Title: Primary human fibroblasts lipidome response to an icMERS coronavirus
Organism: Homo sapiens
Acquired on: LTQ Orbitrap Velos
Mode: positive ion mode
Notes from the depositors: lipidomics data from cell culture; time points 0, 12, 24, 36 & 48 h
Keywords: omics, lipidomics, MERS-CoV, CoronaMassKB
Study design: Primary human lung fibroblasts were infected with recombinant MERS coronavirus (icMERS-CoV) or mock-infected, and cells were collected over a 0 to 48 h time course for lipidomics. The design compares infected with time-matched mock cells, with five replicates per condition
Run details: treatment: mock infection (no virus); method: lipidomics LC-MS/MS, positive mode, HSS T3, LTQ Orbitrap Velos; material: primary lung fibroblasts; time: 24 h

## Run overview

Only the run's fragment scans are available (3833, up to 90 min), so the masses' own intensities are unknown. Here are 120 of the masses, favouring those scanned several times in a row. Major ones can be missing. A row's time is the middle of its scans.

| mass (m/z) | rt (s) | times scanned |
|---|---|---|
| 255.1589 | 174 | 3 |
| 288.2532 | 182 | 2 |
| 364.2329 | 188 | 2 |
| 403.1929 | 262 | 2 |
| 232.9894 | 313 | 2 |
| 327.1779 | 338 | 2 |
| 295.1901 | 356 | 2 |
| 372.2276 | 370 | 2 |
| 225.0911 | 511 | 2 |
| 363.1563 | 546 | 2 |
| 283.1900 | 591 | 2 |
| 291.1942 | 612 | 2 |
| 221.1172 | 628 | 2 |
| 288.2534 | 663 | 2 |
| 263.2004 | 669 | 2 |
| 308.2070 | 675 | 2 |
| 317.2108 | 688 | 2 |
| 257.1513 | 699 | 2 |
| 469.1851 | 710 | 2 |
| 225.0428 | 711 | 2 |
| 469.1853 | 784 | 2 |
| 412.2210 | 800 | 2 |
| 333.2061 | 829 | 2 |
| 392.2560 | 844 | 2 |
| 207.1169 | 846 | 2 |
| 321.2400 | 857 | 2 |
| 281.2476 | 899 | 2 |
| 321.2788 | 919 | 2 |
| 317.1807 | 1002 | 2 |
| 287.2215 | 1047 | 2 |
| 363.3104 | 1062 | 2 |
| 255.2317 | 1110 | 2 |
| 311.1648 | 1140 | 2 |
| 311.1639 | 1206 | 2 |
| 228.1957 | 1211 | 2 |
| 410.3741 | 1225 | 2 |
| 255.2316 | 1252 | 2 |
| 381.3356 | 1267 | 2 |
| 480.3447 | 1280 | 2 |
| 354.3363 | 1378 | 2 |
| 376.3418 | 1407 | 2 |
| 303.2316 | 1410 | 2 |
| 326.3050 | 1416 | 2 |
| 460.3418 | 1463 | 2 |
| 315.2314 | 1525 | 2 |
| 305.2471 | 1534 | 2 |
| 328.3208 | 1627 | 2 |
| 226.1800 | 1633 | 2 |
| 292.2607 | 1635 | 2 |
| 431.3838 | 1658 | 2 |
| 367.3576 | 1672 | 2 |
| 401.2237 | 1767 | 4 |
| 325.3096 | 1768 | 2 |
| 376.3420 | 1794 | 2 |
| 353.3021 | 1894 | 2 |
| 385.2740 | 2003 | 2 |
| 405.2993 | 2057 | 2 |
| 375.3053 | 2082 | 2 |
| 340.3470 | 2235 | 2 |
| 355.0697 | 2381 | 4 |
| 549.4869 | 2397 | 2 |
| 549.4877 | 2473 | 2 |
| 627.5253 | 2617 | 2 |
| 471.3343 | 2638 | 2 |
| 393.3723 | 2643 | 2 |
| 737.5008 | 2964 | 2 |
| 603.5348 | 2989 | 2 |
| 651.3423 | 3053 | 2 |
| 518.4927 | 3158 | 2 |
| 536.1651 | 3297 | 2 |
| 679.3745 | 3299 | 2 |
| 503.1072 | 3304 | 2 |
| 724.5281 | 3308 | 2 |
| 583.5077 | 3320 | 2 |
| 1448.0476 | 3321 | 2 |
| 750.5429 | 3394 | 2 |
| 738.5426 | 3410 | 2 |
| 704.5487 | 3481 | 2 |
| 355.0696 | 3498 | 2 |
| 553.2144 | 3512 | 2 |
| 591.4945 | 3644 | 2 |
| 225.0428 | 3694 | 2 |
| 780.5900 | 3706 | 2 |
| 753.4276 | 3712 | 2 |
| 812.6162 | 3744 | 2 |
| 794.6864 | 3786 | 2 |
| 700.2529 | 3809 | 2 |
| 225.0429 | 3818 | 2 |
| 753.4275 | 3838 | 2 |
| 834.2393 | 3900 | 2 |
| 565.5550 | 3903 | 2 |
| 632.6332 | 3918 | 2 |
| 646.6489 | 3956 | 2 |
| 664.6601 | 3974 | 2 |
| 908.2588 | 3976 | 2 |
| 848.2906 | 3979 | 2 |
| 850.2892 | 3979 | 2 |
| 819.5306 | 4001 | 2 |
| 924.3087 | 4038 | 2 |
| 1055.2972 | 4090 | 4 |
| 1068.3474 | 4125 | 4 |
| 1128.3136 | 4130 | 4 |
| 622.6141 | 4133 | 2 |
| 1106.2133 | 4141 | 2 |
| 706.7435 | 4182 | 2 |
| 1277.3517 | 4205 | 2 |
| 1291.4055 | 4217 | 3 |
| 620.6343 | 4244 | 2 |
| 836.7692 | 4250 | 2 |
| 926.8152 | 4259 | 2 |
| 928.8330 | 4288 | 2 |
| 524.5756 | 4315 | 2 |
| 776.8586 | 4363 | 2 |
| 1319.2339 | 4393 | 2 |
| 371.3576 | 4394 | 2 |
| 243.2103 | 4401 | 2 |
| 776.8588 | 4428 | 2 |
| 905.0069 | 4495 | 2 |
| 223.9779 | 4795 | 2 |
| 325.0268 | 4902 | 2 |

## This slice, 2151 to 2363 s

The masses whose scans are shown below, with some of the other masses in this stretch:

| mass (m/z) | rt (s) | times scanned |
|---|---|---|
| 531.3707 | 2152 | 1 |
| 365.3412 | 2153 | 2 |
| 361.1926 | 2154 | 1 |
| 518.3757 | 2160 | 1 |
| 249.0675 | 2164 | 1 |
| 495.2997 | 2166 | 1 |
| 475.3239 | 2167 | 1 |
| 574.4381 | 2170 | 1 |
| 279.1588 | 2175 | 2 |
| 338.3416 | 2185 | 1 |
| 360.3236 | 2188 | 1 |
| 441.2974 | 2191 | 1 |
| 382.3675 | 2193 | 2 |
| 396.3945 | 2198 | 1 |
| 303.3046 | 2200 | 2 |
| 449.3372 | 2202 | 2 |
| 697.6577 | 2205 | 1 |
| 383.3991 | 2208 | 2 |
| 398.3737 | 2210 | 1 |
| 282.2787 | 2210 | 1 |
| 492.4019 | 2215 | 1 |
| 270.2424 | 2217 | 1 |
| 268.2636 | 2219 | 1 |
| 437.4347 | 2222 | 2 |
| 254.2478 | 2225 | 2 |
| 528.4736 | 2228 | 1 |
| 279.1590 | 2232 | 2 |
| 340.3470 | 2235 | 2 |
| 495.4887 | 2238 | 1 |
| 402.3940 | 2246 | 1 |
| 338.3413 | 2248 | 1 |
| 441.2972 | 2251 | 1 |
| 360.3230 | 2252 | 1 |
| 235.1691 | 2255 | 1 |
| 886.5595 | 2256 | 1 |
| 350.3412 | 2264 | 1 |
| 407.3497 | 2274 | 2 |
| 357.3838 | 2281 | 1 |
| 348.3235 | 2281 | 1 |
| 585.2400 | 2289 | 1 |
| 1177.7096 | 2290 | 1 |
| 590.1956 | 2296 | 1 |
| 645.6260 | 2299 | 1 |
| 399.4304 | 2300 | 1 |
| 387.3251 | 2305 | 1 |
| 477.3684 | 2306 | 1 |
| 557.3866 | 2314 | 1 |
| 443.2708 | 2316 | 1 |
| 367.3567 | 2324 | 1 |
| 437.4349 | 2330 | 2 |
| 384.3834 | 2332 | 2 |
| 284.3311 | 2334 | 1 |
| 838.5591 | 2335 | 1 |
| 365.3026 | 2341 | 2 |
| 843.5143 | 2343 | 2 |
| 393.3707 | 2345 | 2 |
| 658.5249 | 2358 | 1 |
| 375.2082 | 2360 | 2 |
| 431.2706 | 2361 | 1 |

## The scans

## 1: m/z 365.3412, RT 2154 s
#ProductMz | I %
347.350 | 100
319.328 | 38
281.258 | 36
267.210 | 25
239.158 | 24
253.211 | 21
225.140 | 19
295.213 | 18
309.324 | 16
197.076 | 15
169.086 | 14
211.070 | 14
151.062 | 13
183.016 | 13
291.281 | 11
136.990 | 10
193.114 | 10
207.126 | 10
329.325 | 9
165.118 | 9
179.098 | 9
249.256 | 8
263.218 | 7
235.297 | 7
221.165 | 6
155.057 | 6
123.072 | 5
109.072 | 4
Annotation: Ion formula C24H45O2+; adduct and structure open. A better scan would help confirm this. Much of the strong signal is not assigned to this ion.

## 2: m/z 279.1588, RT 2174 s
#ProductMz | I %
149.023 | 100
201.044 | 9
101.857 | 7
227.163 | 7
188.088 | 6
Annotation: Likely formula C16H22O4 ([M+H]+, ion C16H23O4+).
Fragment ions:
  149.023 = C8H5O3+

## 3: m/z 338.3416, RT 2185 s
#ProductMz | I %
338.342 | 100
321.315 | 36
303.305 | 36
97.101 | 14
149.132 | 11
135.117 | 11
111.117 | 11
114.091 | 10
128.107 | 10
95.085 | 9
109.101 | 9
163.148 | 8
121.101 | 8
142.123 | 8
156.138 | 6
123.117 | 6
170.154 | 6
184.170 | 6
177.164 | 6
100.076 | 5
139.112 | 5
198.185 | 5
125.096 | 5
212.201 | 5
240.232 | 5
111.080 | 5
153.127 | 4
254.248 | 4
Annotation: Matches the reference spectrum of FA 22:1 amide: C22H43NO, ion [M+H]+.
Fragment ions:
  97.101 = C7H13+
  109.101 = C8H13+
  111.117 = C8H15+
  114.091 = C6H12NO+
  121.101 = C9H13+
  123.117 = C9H15+
  128.107 = C7H14NO+
  135.117 = C10H15+
  139.112 = C9H15O+
  142.123 = C8H16NO+
  149.132 = C11H17+
  153.127 = C10H17O+
  156.138 = C9H18NO+
  163.148 = C12H19+
  170.154 = C10H20NO+
  177.164 = C13H21+
  184.170 = C11H22NO+
  198.185 = C12H24NO+
  212.201 = C13H26NO+
  240.232 = C15H30NO+
  254.248 = C16H32NO+
  303.305 = C22H39+
  321.315 = C22H41O+
  338.342 = C22H44NO+ precursor

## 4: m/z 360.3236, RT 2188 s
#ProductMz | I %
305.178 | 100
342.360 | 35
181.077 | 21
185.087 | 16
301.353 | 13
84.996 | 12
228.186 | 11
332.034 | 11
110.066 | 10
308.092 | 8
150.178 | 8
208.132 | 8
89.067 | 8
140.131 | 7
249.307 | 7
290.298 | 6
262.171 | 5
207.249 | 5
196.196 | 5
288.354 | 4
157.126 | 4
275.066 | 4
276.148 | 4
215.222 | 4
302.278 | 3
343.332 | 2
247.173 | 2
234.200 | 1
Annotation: Comes out with scan 3, and together they fit one molecule, C22H43NO, as [M+H]+ there and [M+Na]+ here. That would make the ion C22H43NNaO+.

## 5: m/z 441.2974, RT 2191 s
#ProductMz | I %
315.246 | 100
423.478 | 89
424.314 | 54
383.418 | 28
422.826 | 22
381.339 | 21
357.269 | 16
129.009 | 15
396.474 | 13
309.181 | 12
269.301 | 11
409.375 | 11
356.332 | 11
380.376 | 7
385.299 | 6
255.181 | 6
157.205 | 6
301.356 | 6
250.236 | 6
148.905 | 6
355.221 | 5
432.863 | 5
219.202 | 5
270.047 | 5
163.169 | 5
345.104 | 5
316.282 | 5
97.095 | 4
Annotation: Ion formula probably C26H42NaO4+. Another ion of the same compound would help confirm this. Much of the strong signal is not assigned to this ion.

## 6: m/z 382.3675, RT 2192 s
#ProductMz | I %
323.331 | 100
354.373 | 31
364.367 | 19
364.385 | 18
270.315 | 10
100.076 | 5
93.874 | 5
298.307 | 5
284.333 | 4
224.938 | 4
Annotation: Likely formula C24H47NO2 ([M+H]+, ion C24H48NO2+).
Fragment ions:
  100.076 = C5H10NO+
  270.315 = C18H40N+
  323.331 = C22H43O+
  354.373 = C23H48NO+

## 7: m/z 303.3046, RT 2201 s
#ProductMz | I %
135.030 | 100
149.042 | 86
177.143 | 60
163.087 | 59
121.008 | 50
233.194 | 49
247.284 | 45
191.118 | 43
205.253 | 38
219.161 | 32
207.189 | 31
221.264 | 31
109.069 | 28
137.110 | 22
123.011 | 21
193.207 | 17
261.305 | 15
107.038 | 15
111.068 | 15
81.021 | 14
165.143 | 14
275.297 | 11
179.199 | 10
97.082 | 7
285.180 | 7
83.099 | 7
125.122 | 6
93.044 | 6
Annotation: Ion formula C22H39+; adduct and structure open. A better scan would help confirm this. Much of the strong signal is not assigned to this ion.

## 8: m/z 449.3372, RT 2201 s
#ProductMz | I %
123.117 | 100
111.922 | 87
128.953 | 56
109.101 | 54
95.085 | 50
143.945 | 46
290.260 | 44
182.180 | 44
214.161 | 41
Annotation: Ion formula probably C26H45N2O4+.

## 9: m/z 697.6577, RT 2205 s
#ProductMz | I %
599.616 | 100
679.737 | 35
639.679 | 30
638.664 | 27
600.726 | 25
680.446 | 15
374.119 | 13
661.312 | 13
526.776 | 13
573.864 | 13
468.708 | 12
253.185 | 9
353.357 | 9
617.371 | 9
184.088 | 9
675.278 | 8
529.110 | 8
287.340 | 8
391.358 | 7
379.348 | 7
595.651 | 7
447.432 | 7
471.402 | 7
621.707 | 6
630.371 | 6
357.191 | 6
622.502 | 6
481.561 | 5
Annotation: Ion formula probably C44H86N2NaO2+. Another ion of the same compound would help confirm this. Much of the strong signal is not assigned to this ion.

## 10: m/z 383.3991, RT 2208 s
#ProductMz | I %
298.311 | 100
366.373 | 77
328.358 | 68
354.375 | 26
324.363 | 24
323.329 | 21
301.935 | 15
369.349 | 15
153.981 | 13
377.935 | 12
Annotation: Likely formula C24H50N2O ([M+H]+, ion C24H51N2O+).
Fragment ions:
  298.311 = C19H40NO+
  324.363 = C22H46N+
  328.358 = C21H46NO+
  366.373 = C24H48NO+
Possible structures for C24H50N2O [M+H]+ (probability):
  CCCCCCCCCCCCCCCCCCNCCCCNC(C)=O, p=0.11
  CCCCCCCCCCCCCCCCCCC(=O)NCCCCCN (in silico), p=0.07
  N-(2-aminoethyl)docosanamide, CCCCCCCCCCCCCCCCCCCCCC(=O)NCCN, p=0.04
  not listed, p=0.78

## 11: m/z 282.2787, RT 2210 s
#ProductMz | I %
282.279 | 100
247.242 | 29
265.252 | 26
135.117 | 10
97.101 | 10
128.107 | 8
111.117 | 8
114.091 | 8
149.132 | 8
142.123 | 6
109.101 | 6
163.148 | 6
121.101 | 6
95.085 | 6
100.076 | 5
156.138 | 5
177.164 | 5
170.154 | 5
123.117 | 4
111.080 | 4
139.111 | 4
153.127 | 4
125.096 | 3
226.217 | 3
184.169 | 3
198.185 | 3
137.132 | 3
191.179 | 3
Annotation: Tentatively the lipid FA 18:1 amide (C18H35NO, [M+H]+).
Fragment ions:
  95.085 = C7H11+
  97.101 = C7H13+
  100.076 = C5H10NO+
  109.101 = C8H13+
  111.080 = C7H11O+
  111.117 = C8H15+
  114.091 = C6H12NO+
  121.101 = C9H13+
  123.117 = C9H15+
  125.096 = C8H13O+
  128.107 = C7H14NO+
  135.117 = C10H15+
  137.132 = C10H17+
  139.111 = C9H15O+
  142.123 = C8H16NO+
  149.132 = C11H17+
  153.127 = C10H17O+
  156.138 = C9H18NO+
  170.154 = C10H20NO+
  184.169 = C11H22NO+
  198.185 = C12H24NO+
  226.217 = C14H28NO+
  247.242 = C18H31+
  265.252 = C18H33O+
  282.279 = C18H36NO+ precursor

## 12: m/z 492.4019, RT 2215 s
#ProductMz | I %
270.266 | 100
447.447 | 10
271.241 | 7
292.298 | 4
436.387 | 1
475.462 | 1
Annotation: Ion formula C28H55NNaO4+; adduct and structure open. Another ion of the same compound would help confirm this. Much of the strong signal is not assigned to this ion.

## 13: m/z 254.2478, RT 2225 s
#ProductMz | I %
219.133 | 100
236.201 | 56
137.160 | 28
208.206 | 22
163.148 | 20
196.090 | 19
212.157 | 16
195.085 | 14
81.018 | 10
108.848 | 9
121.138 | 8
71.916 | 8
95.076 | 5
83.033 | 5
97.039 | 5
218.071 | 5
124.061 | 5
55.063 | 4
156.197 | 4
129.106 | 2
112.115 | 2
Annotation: Ion formula C16H32NO+; adduct and structure open. A better scan would help confirm this. Much of the strong signal is not assigned to this ion.

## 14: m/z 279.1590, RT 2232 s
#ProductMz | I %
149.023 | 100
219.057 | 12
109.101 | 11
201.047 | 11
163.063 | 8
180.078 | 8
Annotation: Likely formula C16H22O4 ([M+H]+, ion C16H23O4+).
Fragment ions:
  109.101 = C8H13+
  149.023 = C8H5O3+

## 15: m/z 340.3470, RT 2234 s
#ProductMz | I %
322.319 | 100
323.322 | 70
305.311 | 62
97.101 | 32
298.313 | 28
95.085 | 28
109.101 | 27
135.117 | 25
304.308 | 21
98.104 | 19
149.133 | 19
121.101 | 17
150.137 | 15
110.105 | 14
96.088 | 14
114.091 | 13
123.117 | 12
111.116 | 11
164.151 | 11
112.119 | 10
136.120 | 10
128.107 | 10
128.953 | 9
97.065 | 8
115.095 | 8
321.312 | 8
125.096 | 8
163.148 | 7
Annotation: Mass differences fit NH3 to 323.322, H2O + NH3 to 305.311. Low-mass fragments fit 135.117 C10H15+, 128.107 C7H14NO+, 125.096 C8H13O+, 123.117 C9H15+, 121.101 C9H13+, 114.091 C6H12NO+, 111.116 C8H15+, 109.101 C8H13+, 97.101 C7H13+, 97.065 C6H9O+, 95.085 C7H11+. No confident formula. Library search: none.

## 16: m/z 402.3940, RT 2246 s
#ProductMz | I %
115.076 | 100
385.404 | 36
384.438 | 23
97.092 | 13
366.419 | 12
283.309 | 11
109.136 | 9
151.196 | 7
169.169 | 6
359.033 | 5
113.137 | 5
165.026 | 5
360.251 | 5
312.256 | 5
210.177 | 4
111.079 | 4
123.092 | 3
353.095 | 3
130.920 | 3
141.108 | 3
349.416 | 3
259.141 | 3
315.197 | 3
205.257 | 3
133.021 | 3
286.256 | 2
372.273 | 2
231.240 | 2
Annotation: Ion formula probably C24H52NO3+.
Fragment ions:
  115.076 = C6H11O2+

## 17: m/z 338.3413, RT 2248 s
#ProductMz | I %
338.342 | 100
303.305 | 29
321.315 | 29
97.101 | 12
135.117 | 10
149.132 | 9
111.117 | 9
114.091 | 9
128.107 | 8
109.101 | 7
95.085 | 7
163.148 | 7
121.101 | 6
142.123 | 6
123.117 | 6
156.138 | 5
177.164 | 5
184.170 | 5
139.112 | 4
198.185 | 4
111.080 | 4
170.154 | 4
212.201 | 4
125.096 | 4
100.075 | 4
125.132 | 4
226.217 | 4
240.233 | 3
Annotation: C22H43NO, seen as [M+H]+: FA 22:1 amide.
Fragment ions:
  97.101 = C7H13+
  109.101 = C8H13+
  111.117 = C8H15+
  114.091 = C6H12NO+
  121.101 = C9H13+
  123.117 = C9H15+
  125.132 = C9H17+
  128.107 = C7H14NO+
  135.117 = C10H15+
  139.112 = C9H15O+
  142.123 = C8H16NO+
  149.132 = C11H17+
  156.138 = C9H18NO+
  163.148 = C12H19+
  170.154 = C10H20NO+
  177.164 = C13H21+
  184.170 = C11H22NO+
  198.185 = C12H24NO+
  212.201 = C13H26NO+
  226.217 = C14H28NO+
  240.233 = C15H30NO+
  303.305 = C22H39+
  321.315 = C22H41O+
  338.342 = C22H44NO+ precursor

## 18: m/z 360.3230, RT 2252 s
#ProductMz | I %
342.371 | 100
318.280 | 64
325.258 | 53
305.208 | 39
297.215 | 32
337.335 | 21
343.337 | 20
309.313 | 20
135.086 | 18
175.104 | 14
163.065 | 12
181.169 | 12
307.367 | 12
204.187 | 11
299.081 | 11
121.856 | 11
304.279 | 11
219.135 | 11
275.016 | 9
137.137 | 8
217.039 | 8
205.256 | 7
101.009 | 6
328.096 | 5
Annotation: Comes out with scan 17, and together they fit one molecule, C22H43NO, as [M+H]+ there and [M+Na]+ here. So this ion is probably C22H43NNaO+.

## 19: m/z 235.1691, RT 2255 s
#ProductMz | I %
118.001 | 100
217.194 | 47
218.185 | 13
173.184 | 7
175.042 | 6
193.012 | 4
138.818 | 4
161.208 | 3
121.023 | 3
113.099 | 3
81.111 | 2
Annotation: Ion formula probably C15H23O2+. Much of the strong signal is not assigned to this ion.

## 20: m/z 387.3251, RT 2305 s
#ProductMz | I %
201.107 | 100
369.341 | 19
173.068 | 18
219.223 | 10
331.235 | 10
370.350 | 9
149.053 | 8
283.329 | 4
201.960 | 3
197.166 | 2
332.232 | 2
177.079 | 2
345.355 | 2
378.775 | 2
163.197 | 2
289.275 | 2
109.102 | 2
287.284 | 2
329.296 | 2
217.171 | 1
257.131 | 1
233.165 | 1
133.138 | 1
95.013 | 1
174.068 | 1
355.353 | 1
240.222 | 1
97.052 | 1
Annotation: Ion formula probably C24H44NaO2+. Another ion of the same compound would help confirm this. Much of the strong signal is not assigned to this ion.

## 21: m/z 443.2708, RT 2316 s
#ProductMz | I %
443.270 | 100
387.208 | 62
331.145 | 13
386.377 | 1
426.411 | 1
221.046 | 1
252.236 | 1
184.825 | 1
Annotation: Ion formula probably C27H40O3P+. Likely class: Benzene and substituted derivatives.
Fragment ions:
  331.145 = C19H24O3P+
  387.208 = C23H32O3P+
  443.270 = C27H40O3P+ precursor

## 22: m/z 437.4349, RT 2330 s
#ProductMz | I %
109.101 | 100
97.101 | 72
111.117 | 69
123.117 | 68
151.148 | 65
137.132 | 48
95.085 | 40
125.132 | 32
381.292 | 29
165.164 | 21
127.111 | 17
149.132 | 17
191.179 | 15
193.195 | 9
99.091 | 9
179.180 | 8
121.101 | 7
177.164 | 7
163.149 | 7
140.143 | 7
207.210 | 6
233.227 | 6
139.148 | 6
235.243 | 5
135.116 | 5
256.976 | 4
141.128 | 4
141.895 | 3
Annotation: Likely formula C29H56O2 ([M+H]+, ion C29H57O2+).
Fragment ions:
  95.085 = C7H11+
  97.101 = C7H13+
  109.101 = C8H13+
  111.117 = C8H15+
  121.101 = C9H13+
  123.117 = C9H15+
  125.132 = C9H17+
  127.111 = C8H15O+
  135.116 = C10H15+
  137.132 = C10H17+
  139.148 = C10H19+
  149.132 = C11H17+
  151.148 = C11H19+
  163.149 = C12H19+
  165.164 = C12H21+
  177.164 = C13H21+
  179.180 = C13H23+
  191.179 = C14H23+
  193.195 = C14H25+
  207.210 = C15H27+
  233.227 = C17H29+

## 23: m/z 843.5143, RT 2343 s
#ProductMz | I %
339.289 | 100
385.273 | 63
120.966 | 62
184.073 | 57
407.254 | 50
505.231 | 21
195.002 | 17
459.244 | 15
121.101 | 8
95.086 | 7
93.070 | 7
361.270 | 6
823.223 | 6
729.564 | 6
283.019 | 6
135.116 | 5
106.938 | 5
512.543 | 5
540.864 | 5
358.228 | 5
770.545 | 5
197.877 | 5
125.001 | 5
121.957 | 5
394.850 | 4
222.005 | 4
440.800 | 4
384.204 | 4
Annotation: Low-mass fragments fit 121.101 C9H13+, 95.086 C7H11+, 93.070 C7H9+. No confident formula. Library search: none.

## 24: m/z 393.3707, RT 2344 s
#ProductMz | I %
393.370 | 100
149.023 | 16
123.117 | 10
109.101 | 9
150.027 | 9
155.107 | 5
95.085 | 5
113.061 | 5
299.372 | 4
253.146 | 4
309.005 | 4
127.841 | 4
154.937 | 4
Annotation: Low-mass fragments fit 155.107 C9H15O2+, 123.117 C9H15+, 109.101 C8H13+, 95.085 C7H11+. No confident formula. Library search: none.

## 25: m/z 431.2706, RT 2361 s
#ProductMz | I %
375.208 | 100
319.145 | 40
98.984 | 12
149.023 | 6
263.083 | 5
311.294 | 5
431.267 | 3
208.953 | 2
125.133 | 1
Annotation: Mass differences fit C4H8 to 375.208. Ranked ion formulas (unconfirmed): C26H40O3P+ 0.54. If C26H40O3P+: assigned product ions: 375.208 C22H32O3P+, 319.145 C18H24O3P+, 263.083 C14H16O3P+. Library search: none.

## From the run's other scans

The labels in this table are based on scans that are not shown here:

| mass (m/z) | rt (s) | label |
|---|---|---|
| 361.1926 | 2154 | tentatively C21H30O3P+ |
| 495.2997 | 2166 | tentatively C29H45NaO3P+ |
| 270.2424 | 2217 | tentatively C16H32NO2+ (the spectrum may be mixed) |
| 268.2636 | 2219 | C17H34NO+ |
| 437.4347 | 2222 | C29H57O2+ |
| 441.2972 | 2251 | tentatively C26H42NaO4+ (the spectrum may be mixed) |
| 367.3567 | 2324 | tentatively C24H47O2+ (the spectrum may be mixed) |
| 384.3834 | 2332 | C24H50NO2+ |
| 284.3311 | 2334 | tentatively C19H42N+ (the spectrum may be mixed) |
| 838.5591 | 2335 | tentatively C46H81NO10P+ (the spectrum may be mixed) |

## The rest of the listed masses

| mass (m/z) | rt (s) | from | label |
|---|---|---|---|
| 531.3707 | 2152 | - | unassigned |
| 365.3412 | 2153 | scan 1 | probably C24H45O2+ (the spectrum may be mixed) |
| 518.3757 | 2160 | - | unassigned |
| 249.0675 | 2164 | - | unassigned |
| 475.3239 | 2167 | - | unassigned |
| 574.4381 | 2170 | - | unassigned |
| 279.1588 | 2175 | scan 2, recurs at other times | probably C16H22O4 [M+H]+ (perhaps background, or a peak's tail) |
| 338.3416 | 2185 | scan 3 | putatively FA 22:1 amide, C22H43NO [M+H]+, usually a lab contaminant |
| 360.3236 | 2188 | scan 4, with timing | probably [M+Na]+ of the molecule that gives 338.3416 (putatively FA 22:1 amide), usually a lab contaminant |
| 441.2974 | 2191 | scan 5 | tentatively C26H42NaO4+ (the spectrum may be mixed) |
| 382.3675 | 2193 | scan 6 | probably C24H47NO2 [M+H]+ |
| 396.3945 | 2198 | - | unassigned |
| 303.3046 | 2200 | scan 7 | probably C22H39+ (the spectrum may be mixed) |
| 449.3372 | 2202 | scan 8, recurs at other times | tentatively C26H45N2O4+ (perhaps background, or a peak's tail) |
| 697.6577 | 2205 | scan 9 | tentatively C44H86N2NaO2+ (the spectrum may be mixed) |
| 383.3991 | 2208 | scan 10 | probably C24H50N2O [M+H]+ |
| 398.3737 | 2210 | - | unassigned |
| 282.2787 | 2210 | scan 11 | tentatively FA 18:1 amide, C18H35NO [M+H]+, usually a lab contaminant |
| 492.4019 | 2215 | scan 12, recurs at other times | probably C28H55NNaO4+ (the spectrum may be mixed) (perhaps background, or a peak's tail) |
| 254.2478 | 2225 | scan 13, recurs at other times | probably C16H32NO+ (the spectrum may be mixed) (perhaps background, or a peak's tail) |
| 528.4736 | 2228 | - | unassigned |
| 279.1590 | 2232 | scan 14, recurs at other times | probably C16H22O4 [M+H]+ (perhaps background, or a peak's tail) |
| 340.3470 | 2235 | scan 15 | unassigned |
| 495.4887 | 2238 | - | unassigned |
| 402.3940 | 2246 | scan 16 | tentatively C24H52NO3+ |
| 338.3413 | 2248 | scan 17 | putatively FA 22:1 amide, C22H43NO [M+H]+, usually a lab contaminant |
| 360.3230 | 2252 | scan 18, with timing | probably [M+Na]+ of the molecule that gives 338.3413 (putatively FA 22:1 amide), usually a lab contaminant |
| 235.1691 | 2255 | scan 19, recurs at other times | tentatively C15H23O2+ (the spectrum may be mixed) (perhaps background, or a peak's tail) |
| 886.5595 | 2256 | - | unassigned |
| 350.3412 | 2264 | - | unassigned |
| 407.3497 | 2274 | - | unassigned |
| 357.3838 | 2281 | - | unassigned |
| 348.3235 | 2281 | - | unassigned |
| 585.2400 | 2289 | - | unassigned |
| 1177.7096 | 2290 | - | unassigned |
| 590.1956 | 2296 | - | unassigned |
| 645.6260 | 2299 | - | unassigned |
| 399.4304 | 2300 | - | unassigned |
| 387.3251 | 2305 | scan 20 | tentatively C24H44NaO2+ (the spectrum may be mixed) |
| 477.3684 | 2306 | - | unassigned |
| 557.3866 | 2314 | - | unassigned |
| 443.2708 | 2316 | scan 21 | tentatively C27H40O3P+ |
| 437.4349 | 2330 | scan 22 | probably C29H56O2 [M+H]+ |
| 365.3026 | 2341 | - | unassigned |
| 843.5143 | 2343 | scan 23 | unassigned |
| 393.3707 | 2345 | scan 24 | unassigned |
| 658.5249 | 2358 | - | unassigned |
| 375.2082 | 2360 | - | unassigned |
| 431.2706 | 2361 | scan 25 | unassigned |

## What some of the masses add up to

- At 2185 s, 2 masses probably come from one molecule, putatively FA 22:1 amide (C22H43NO), usually a lab contaminant: 338.3416 [M+H]+ and 360.3236 [M+Na]+.
- At 2248 s, 2 masses probably come from one molecule, putatively FA 22:1 amide (C22H43NO), usually a lab contaminant: 338.3413 [M+H]+ and 360.3230 [M+Na]+.